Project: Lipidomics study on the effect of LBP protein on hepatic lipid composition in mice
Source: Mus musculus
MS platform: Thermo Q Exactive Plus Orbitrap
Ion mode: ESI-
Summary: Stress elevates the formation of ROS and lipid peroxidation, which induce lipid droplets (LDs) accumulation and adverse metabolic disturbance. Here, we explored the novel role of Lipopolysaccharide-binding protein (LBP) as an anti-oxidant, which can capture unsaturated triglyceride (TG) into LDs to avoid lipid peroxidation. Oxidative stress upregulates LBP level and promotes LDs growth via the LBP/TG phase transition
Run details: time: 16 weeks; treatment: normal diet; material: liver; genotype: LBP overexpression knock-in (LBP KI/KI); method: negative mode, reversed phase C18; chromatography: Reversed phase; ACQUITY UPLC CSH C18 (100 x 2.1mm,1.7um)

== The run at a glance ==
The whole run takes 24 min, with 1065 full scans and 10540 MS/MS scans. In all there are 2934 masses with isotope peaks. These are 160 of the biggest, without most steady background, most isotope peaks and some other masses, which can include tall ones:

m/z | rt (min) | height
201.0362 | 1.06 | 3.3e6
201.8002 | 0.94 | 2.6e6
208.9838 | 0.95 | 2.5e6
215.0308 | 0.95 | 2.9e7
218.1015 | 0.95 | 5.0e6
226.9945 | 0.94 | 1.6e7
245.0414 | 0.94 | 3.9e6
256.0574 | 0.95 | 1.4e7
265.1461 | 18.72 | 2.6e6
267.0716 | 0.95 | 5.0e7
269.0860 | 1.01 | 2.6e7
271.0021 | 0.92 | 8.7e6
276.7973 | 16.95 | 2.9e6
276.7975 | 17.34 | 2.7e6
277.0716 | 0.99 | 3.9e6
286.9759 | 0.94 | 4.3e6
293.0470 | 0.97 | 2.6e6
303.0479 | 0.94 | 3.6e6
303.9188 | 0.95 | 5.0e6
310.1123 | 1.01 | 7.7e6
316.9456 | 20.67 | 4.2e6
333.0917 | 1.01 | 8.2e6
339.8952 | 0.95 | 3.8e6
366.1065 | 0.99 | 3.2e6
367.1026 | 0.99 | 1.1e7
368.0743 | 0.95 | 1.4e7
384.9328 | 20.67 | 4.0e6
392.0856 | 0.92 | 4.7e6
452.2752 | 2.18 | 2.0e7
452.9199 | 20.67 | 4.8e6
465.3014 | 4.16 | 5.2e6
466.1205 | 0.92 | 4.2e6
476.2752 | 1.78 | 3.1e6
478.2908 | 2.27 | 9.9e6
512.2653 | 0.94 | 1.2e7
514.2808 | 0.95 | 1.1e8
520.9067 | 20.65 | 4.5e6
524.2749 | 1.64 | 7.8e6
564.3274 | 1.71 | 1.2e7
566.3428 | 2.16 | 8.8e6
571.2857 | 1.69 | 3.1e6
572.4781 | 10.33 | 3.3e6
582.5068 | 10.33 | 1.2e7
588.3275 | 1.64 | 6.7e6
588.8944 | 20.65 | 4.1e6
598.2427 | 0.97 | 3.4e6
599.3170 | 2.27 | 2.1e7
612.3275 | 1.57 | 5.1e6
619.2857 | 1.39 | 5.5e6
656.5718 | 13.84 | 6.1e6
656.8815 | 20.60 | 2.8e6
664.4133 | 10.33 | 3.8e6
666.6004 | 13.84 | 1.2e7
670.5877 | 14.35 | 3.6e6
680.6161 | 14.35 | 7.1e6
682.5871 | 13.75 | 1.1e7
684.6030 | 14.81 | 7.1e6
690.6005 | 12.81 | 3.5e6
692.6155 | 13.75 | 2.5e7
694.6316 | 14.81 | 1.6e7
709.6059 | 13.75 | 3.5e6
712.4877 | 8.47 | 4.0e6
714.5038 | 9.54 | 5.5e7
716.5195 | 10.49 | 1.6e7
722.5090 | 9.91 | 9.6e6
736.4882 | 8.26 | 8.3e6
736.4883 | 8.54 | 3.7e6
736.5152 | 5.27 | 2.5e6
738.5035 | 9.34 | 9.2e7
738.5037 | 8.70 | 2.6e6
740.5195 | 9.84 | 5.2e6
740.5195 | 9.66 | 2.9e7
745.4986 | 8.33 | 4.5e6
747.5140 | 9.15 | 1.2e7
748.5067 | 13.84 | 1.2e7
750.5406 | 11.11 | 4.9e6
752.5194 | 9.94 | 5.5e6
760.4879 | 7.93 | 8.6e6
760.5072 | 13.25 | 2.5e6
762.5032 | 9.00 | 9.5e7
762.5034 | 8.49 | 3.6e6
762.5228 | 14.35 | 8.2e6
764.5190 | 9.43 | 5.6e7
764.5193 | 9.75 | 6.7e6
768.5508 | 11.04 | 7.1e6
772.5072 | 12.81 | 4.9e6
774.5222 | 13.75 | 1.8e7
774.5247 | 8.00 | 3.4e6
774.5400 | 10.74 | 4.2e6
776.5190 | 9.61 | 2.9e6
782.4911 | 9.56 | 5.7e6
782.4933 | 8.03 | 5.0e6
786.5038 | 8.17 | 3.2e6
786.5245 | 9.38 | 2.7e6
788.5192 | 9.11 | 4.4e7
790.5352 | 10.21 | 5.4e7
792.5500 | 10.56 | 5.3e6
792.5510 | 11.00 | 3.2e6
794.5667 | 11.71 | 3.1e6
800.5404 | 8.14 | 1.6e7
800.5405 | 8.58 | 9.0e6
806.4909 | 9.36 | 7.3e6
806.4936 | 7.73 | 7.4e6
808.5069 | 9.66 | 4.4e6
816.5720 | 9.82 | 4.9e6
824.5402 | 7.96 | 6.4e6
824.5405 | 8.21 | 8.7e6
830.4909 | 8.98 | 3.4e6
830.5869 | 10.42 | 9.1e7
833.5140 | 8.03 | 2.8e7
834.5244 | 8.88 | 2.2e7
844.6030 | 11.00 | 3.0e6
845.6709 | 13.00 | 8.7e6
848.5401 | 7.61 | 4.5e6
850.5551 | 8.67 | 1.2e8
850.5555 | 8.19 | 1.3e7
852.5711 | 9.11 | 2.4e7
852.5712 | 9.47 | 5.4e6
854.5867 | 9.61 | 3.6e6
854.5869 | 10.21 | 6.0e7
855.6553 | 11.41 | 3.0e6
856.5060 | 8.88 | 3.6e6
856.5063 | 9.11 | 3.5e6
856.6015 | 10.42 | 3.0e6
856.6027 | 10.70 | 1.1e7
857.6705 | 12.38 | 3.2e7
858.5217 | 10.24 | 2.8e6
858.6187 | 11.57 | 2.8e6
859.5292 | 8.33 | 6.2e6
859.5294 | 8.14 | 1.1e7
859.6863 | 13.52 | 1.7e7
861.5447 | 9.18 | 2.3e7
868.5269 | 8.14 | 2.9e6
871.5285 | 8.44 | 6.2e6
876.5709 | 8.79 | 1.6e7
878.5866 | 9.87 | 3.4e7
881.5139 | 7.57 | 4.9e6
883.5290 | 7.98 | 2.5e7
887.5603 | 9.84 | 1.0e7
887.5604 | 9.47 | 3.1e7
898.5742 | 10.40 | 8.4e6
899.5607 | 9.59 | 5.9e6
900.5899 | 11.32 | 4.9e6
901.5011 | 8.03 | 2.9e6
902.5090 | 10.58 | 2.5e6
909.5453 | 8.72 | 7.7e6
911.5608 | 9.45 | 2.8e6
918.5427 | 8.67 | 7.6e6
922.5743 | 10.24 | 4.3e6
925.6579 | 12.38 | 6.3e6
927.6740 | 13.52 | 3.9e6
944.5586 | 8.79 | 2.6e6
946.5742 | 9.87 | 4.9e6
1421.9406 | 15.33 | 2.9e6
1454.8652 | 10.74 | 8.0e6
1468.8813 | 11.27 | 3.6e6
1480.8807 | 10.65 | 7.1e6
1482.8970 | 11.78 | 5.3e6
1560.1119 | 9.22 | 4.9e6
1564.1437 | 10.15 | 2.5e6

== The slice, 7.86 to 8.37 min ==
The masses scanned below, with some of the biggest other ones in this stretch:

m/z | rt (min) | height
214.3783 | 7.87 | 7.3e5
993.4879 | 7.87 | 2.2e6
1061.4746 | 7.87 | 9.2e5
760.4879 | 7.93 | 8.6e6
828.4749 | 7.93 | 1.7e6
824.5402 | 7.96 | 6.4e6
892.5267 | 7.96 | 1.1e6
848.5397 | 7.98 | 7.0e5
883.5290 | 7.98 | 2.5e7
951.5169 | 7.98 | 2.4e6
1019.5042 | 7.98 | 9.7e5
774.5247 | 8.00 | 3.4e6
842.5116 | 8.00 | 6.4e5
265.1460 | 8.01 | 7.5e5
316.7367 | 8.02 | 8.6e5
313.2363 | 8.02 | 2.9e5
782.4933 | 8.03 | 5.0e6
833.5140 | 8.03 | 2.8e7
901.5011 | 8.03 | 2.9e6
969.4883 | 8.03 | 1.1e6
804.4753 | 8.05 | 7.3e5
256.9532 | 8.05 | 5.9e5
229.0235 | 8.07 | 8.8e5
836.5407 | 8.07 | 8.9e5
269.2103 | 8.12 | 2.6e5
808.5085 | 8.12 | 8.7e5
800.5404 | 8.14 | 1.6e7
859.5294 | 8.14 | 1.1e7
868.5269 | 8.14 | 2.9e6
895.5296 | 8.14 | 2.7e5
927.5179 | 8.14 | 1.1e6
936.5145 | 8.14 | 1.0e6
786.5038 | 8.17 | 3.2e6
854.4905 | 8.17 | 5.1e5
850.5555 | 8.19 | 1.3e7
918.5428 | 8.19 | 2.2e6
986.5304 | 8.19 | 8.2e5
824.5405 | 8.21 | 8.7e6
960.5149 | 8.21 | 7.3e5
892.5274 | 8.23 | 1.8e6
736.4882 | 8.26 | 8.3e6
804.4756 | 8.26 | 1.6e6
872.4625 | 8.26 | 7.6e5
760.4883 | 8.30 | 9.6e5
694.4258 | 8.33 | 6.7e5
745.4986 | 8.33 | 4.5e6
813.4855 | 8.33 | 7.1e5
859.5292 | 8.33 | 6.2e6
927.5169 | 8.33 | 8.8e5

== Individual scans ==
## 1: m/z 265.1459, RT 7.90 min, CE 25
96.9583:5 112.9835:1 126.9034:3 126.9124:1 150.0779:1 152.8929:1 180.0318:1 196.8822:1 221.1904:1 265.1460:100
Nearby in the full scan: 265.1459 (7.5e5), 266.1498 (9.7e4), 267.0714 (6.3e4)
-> Likely inorganic or metal-containing ion. Confidence 0.80.

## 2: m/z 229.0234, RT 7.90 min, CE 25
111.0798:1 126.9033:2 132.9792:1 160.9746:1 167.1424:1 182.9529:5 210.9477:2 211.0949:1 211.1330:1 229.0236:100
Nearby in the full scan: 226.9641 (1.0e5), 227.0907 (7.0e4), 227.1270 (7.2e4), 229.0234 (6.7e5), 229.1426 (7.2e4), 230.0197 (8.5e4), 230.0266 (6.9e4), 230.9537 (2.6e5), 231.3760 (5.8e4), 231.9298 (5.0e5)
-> Likely inorganic or metal-containing ion. Confidence 0.80.

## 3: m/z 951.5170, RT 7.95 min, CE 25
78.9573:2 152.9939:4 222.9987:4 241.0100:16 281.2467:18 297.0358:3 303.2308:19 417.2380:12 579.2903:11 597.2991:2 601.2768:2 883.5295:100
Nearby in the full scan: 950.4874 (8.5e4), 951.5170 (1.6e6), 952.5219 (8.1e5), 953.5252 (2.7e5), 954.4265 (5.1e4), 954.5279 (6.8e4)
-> [M-H+HCOONa]- of PI 38:5, C47H81O13P. This ion alone may not settle the call. Confidence 0.91.

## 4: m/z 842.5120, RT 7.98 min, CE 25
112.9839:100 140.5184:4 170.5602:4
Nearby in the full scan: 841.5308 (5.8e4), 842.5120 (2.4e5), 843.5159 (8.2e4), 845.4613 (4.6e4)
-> Composition C42H78NNaO12P-; not identified further. This ion alone may not settle the call. Confidence 0.96.

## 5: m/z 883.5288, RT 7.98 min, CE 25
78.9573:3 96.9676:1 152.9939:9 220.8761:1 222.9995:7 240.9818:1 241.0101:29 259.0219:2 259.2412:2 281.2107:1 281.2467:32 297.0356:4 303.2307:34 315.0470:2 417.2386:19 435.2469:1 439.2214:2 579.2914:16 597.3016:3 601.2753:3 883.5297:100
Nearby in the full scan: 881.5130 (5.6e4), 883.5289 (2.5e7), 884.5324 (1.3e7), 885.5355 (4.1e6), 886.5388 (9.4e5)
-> Appears at about the same time as scan 3, and the two masses fit one molecule, C47H81O13P, as [M-H+HCOONa]- there and [M-H]- here. phosphatidylinositol; PI 18:1_20:4; C47H81O13P; [M-H]-.

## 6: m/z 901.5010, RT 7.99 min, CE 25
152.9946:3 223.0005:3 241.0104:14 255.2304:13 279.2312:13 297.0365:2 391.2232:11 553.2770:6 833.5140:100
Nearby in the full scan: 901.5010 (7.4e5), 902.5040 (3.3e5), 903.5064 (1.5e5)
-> [M-H+HCOONa]- of PI 34:2, C43H79O13P. This ion alone may not settle the call. Confidence 0.93.

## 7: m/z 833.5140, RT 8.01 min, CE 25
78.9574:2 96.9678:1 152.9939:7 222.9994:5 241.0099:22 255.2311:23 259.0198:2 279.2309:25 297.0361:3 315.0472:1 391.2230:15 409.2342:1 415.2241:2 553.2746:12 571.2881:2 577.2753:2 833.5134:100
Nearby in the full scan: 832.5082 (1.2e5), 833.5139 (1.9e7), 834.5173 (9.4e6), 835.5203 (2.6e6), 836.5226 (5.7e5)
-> Comes out with scan 6, and together they fit one molecule, C43H79O13P, as [M-H+HCOONa]- there and [M-H]- here. [M-H]- of PI 16:0_18:2, C43H79O13P (rule-based lipid annotation).

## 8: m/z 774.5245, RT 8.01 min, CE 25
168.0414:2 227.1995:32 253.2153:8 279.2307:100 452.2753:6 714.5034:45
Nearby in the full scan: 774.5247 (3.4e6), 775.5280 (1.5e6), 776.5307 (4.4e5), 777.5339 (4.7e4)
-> [M+HCOO]- of PC 14:0_18:2, C40H76NO8P (rule-based lipid annotation).

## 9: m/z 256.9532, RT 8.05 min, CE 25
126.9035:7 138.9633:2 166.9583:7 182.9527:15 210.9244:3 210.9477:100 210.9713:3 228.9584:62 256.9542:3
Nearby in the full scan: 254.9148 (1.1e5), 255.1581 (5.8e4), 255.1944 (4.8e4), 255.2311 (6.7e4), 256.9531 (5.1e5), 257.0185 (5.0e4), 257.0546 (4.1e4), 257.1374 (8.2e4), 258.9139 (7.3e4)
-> Likely inorganic or metal-containing ion. Confidence 0.80.

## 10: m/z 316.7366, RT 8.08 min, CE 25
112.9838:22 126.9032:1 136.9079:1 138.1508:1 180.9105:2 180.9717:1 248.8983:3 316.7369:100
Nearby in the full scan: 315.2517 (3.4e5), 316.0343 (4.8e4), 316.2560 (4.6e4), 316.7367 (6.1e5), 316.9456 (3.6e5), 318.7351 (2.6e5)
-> Likely inorganic or metal-containing ion. Confidence 0.80.

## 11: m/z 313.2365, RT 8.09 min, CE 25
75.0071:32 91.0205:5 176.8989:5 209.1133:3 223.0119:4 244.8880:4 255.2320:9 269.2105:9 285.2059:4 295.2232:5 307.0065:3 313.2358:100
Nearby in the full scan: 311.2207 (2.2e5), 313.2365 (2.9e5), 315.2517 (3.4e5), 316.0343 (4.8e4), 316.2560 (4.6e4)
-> Mass differences fit C2H4 to 285.2059. Best ion formula, uncertain: C18H33O4-.

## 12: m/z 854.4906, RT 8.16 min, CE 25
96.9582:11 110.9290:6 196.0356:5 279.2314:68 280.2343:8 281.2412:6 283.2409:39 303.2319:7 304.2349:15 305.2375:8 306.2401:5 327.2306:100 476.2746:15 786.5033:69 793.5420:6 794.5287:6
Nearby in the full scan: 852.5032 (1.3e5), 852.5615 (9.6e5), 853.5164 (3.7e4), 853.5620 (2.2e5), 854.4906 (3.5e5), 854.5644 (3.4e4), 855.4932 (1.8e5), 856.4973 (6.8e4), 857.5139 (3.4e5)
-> Probably PE 40:8, C45H74NO8P, as [M-H+HCOONa]-. This ion alone may not settle the call. Confidence 0.87.

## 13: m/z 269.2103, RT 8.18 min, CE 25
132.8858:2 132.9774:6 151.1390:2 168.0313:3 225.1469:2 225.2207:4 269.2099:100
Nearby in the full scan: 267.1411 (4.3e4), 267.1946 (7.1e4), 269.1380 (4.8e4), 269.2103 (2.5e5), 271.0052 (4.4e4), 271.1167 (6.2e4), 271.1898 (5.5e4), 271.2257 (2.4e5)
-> Mass differences fit CO2 to 225.2207. Composition C16H29O3-; not identified further. This scan alone may not settle the call.

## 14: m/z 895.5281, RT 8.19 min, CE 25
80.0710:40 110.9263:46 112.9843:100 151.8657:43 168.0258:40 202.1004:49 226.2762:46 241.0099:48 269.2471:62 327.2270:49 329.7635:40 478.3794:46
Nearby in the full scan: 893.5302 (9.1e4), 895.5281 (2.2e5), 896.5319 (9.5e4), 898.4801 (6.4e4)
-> Composition C48H80O13P-; not identified further. This scan alone may not settle the call.

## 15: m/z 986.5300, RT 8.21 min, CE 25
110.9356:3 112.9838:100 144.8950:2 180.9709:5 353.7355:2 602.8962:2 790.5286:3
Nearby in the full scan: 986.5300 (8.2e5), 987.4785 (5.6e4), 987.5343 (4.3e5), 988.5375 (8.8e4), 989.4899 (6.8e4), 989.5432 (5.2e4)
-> Best ion formula, uncertain: C51H82NNaO14P-. This ion alone may not settle the call. Confidence 0.56.

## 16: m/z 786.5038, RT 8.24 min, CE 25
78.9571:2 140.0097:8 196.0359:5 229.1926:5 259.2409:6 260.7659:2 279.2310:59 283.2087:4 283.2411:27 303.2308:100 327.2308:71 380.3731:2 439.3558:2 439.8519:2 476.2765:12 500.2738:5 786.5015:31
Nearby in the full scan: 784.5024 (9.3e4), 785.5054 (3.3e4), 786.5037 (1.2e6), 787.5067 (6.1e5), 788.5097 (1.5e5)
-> Appears at about the same time as scan 12, and together they fit one molecule, C45H74NO8P, as [M-H+HCOONa]- there and [M-H]- here. PE 40:8, C45H74NO8P, [M-H]-; phosphatidylethanolamine by its class-specific fragments.

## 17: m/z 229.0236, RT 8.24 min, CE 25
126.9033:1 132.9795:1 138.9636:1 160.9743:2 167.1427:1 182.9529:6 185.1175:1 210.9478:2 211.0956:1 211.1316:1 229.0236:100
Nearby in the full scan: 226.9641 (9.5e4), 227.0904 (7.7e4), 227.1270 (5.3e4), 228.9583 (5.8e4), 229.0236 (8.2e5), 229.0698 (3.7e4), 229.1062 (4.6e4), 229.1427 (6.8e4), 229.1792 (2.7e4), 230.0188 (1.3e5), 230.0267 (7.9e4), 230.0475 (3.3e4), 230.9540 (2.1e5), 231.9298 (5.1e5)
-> Likely inorganic or metal-containing ion. Confidence 0.80.

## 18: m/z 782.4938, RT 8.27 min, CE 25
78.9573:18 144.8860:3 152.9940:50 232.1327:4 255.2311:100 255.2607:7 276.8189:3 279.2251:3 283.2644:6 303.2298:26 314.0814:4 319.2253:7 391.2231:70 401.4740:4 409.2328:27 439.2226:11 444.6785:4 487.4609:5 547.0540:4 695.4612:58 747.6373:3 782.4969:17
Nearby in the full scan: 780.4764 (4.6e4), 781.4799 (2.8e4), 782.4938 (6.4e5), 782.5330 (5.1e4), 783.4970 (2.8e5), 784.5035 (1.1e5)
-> Fragments are those of a phosphatidylserine. Mass fits PS 16:0_20:4, C42H74NO10P, as [M-H]-.

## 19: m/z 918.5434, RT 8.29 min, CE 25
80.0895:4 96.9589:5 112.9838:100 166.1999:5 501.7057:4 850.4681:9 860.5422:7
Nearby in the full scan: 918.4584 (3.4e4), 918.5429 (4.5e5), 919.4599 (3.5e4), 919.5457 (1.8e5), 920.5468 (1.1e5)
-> Composition C48H82NNaO12P-; not identified further. This ion alone may not settle the call. Confidence 0.95.

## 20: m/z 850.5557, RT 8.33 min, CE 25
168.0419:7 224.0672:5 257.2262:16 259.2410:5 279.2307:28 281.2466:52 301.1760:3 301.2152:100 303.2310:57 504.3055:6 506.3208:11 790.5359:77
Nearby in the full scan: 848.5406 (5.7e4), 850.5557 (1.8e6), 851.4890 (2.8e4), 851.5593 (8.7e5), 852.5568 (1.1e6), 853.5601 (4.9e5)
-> phosphatidylcholine; PC 38:6; C46H80NO8P; [M+HCOO]-.

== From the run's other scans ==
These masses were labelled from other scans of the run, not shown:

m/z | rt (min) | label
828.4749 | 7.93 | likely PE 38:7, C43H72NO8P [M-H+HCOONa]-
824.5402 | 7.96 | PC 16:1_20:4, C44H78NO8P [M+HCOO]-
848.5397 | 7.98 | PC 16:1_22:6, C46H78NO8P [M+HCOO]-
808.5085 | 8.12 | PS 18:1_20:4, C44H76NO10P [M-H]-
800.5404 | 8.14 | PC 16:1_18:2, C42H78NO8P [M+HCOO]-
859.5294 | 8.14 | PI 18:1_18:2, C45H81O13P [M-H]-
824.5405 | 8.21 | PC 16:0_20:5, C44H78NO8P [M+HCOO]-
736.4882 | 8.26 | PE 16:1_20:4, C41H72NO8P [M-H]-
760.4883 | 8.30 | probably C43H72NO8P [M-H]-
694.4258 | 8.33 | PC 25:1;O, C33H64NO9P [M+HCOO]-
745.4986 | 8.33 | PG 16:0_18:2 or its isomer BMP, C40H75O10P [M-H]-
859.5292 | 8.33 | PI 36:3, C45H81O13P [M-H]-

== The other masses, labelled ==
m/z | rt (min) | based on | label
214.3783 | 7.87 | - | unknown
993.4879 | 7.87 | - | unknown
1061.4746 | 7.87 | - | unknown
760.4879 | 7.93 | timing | probably [M-H]- of the molecule that gives 828.4749 (likely PE 38:7)
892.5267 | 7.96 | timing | probably [M+HCOO+HCOONa]- of the molecule that gives 824.5402 (PC 16:1_20:4)
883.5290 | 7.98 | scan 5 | PI 18:1_20:4, C47H81O13P [M-H]-
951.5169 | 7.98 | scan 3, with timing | probably [M-H+HCOONa]- of the molecule that gives 883.5290 (PI 18:1_20:4)
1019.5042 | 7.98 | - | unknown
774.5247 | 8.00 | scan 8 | PC 14:0_18:2, C40H76NO8P [M+HCOO]-
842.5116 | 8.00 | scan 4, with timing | probably [M+HCOO+HCOONa]- of the molecule that gives 774.5247 (PC 14:0_18:2)
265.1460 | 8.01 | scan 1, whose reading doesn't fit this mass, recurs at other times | unknown (perhaps background, or a peak's tail)
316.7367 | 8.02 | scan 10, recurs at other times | probably an inorganic or metal-containing ion (perhaps background, or a peak's tail)
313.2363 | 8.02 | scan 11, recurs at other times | tentatively C18H33O4- (perhaps background, or a peak's tail)
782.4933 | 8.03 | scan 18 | PS 16:0_20:4, C42H74NO10P [M-H]-
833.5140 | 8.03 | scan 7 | PI 16:0_18:2, C43H79O13P [M-H]-
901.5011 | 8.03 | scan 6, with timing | probably [M-H+HCOONa]- of the molecule that gives 833.5140 (PI 16:0_18:2)
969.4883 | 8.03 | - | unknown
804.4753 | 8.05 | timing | probably [M+Na-2H]- of the molecule that gives 782.4933 (PS 16:0_20:4)
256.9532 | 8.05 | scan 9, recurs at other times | probably an inorganic or metal-containing ion (perhaps background, or a peak's tail)
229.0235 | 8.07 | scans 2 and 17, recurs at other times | probably an inorganic or metal-containing ion (perhaps background, or a peak's tail)
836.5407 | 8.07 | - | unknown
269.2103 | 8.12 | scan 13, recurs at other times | probably C16H29O3- (perhaps background, or a peak's tail)
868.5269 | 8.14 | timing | probably [M+HCOO+HCOONa]- of the molecule that gives 800.5404 (PC 16:1_18:2)
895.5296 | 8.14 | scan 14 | probably C48H80O13P-
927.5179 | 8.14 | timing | probably [M-H+HCOONa]- of the molecule that gives 859.5294 (PI 18:1_18:2)
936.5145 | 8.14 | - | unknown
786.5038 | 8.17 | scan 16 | PE 40:8, C45H74NO8P [M-H]-
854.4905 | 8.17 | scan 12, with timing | probably [M-H+HCOONa]- of the molecule that gives 786.5038 (PE 40:8)
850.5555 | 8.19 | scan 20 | PC 38:6, C46H80NO8P [M+HCOO]-
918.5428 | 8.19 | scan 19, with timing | probably [M+HCOO+HCOONa]- of the molecule that gives 850.5555 (PC 38:6)
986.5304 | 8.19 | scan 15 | tentatively C51H82NNaO14P-
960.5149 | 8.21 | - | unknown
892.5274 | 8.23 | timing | probably [M+HCOO+HCOONa]- of the molecule that gives 824.5405 (PC 16:0_20:5)
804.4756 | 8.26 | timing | probably [M-H+HCOONa]- of the molecule that gives 736.4882 (PE 16:1_20:4)
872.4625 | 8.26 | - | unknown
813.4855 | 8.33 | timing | probably [M-H+HCOONa]- of the molecule that gives 745.4986 (PG 16:0_18:2 or its isomer BMP)
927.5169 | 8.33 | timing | probably [M-H+HCOONa]- of the molecule that gives 859.5292 (PI 36:3)

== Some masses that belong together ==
- At 7.93 min, 2 masses probably come from one molecule, likely PE 38:7 (C43H72NO8P): 828.4749 [M-H+HCOONa]- and 760.4879 [M-H]-.
- At 7.96 min, 2 masses probably come from one molecule, PC 16:1_20:4 (C44H78NO8P): 824.5402 [M+HCOO]- and 892.5267 [M+HCOO+HCOONa]-.
- At 7.98 min, 2 masses probably come from one molecule, PI 18:1_20:4 (C47H81O13P): 883.5290 [M-H]- and 951.5169 [M-H+HCOONa]-.
- At 8.00 min, 2 masses probably come from one molecule, PC 14:0_18:2 (C40H76NO8P): 774.5247 [M+HCOO]- and 842.5116 [M+HCOO+HCOONa]-.
- At 8.03 min, 2 masses probably come from one molecule, PI 16:0_18:2 (C43H79O13P): 833.5140 [M-H]- and 901.5011 [M-H+HCOONa]-.
- At 8.03 min, 2 masses probably come from one molecule, PS 16:0_20:4 (C42H74NO10P): 782.4933 [M-H]- and 804.4753 [M+Na-2H]-.
- At 8.14 min, 2 masses probably come from one molecule, PC 16:1_18:2 (C42H78NO8P): 800.5404 [M+HCOO]- and 868.5269 [M+HCOO+HCOONa]-.
- At 8.14 min, 2 masses probably come from one molecule, PI 18:1_18:2 (C45H81O13P): 859.5294 [M-H]- and 927.5179 [M-H+HCOONa]-.
- At 8.17 min, 2 masses probably come from one molecule, PE 40:8 (C45H74NO8P): 786.5038 [M-H]- and 854.4905 [M-H+HCOONa]-.
- At 8.19 min, 2 masses probably come from one molecule, PC 38:6 (C46H80NO8P): 850.5555 [M+HCOO]- and 918.5428 [M+HCOO+HCOONa]-.
- At 8.21 min, 2 masses probably come from one molecule, PC 16:0_20:5 (C44H78NO8P): 824.5405 [M+HCOO]- and 892.5274 [M+HCOO+HCOONa]-.
- At 8.26 min, 2 masses probably come from one molecule, PE 16:1_20:4 (C41H72NO8P): 736.4882 [M-H]- and 804.4756 [M-H+HCOONa]-.
- At 8.33 min, 2 masses probably come from one molecule, PI 36:3 (C45H81O13P): 859.5292 [M-H]- and 927.5169 [M-H+HCOONa]-.
- At 8.33 min, 2 masses probably come from one molecule, PG 16:0_18:2 or its isomer BMP (C40H75O10P): 745.4986 [M-H]- and 813.4855 [M-H+HCOONa]-.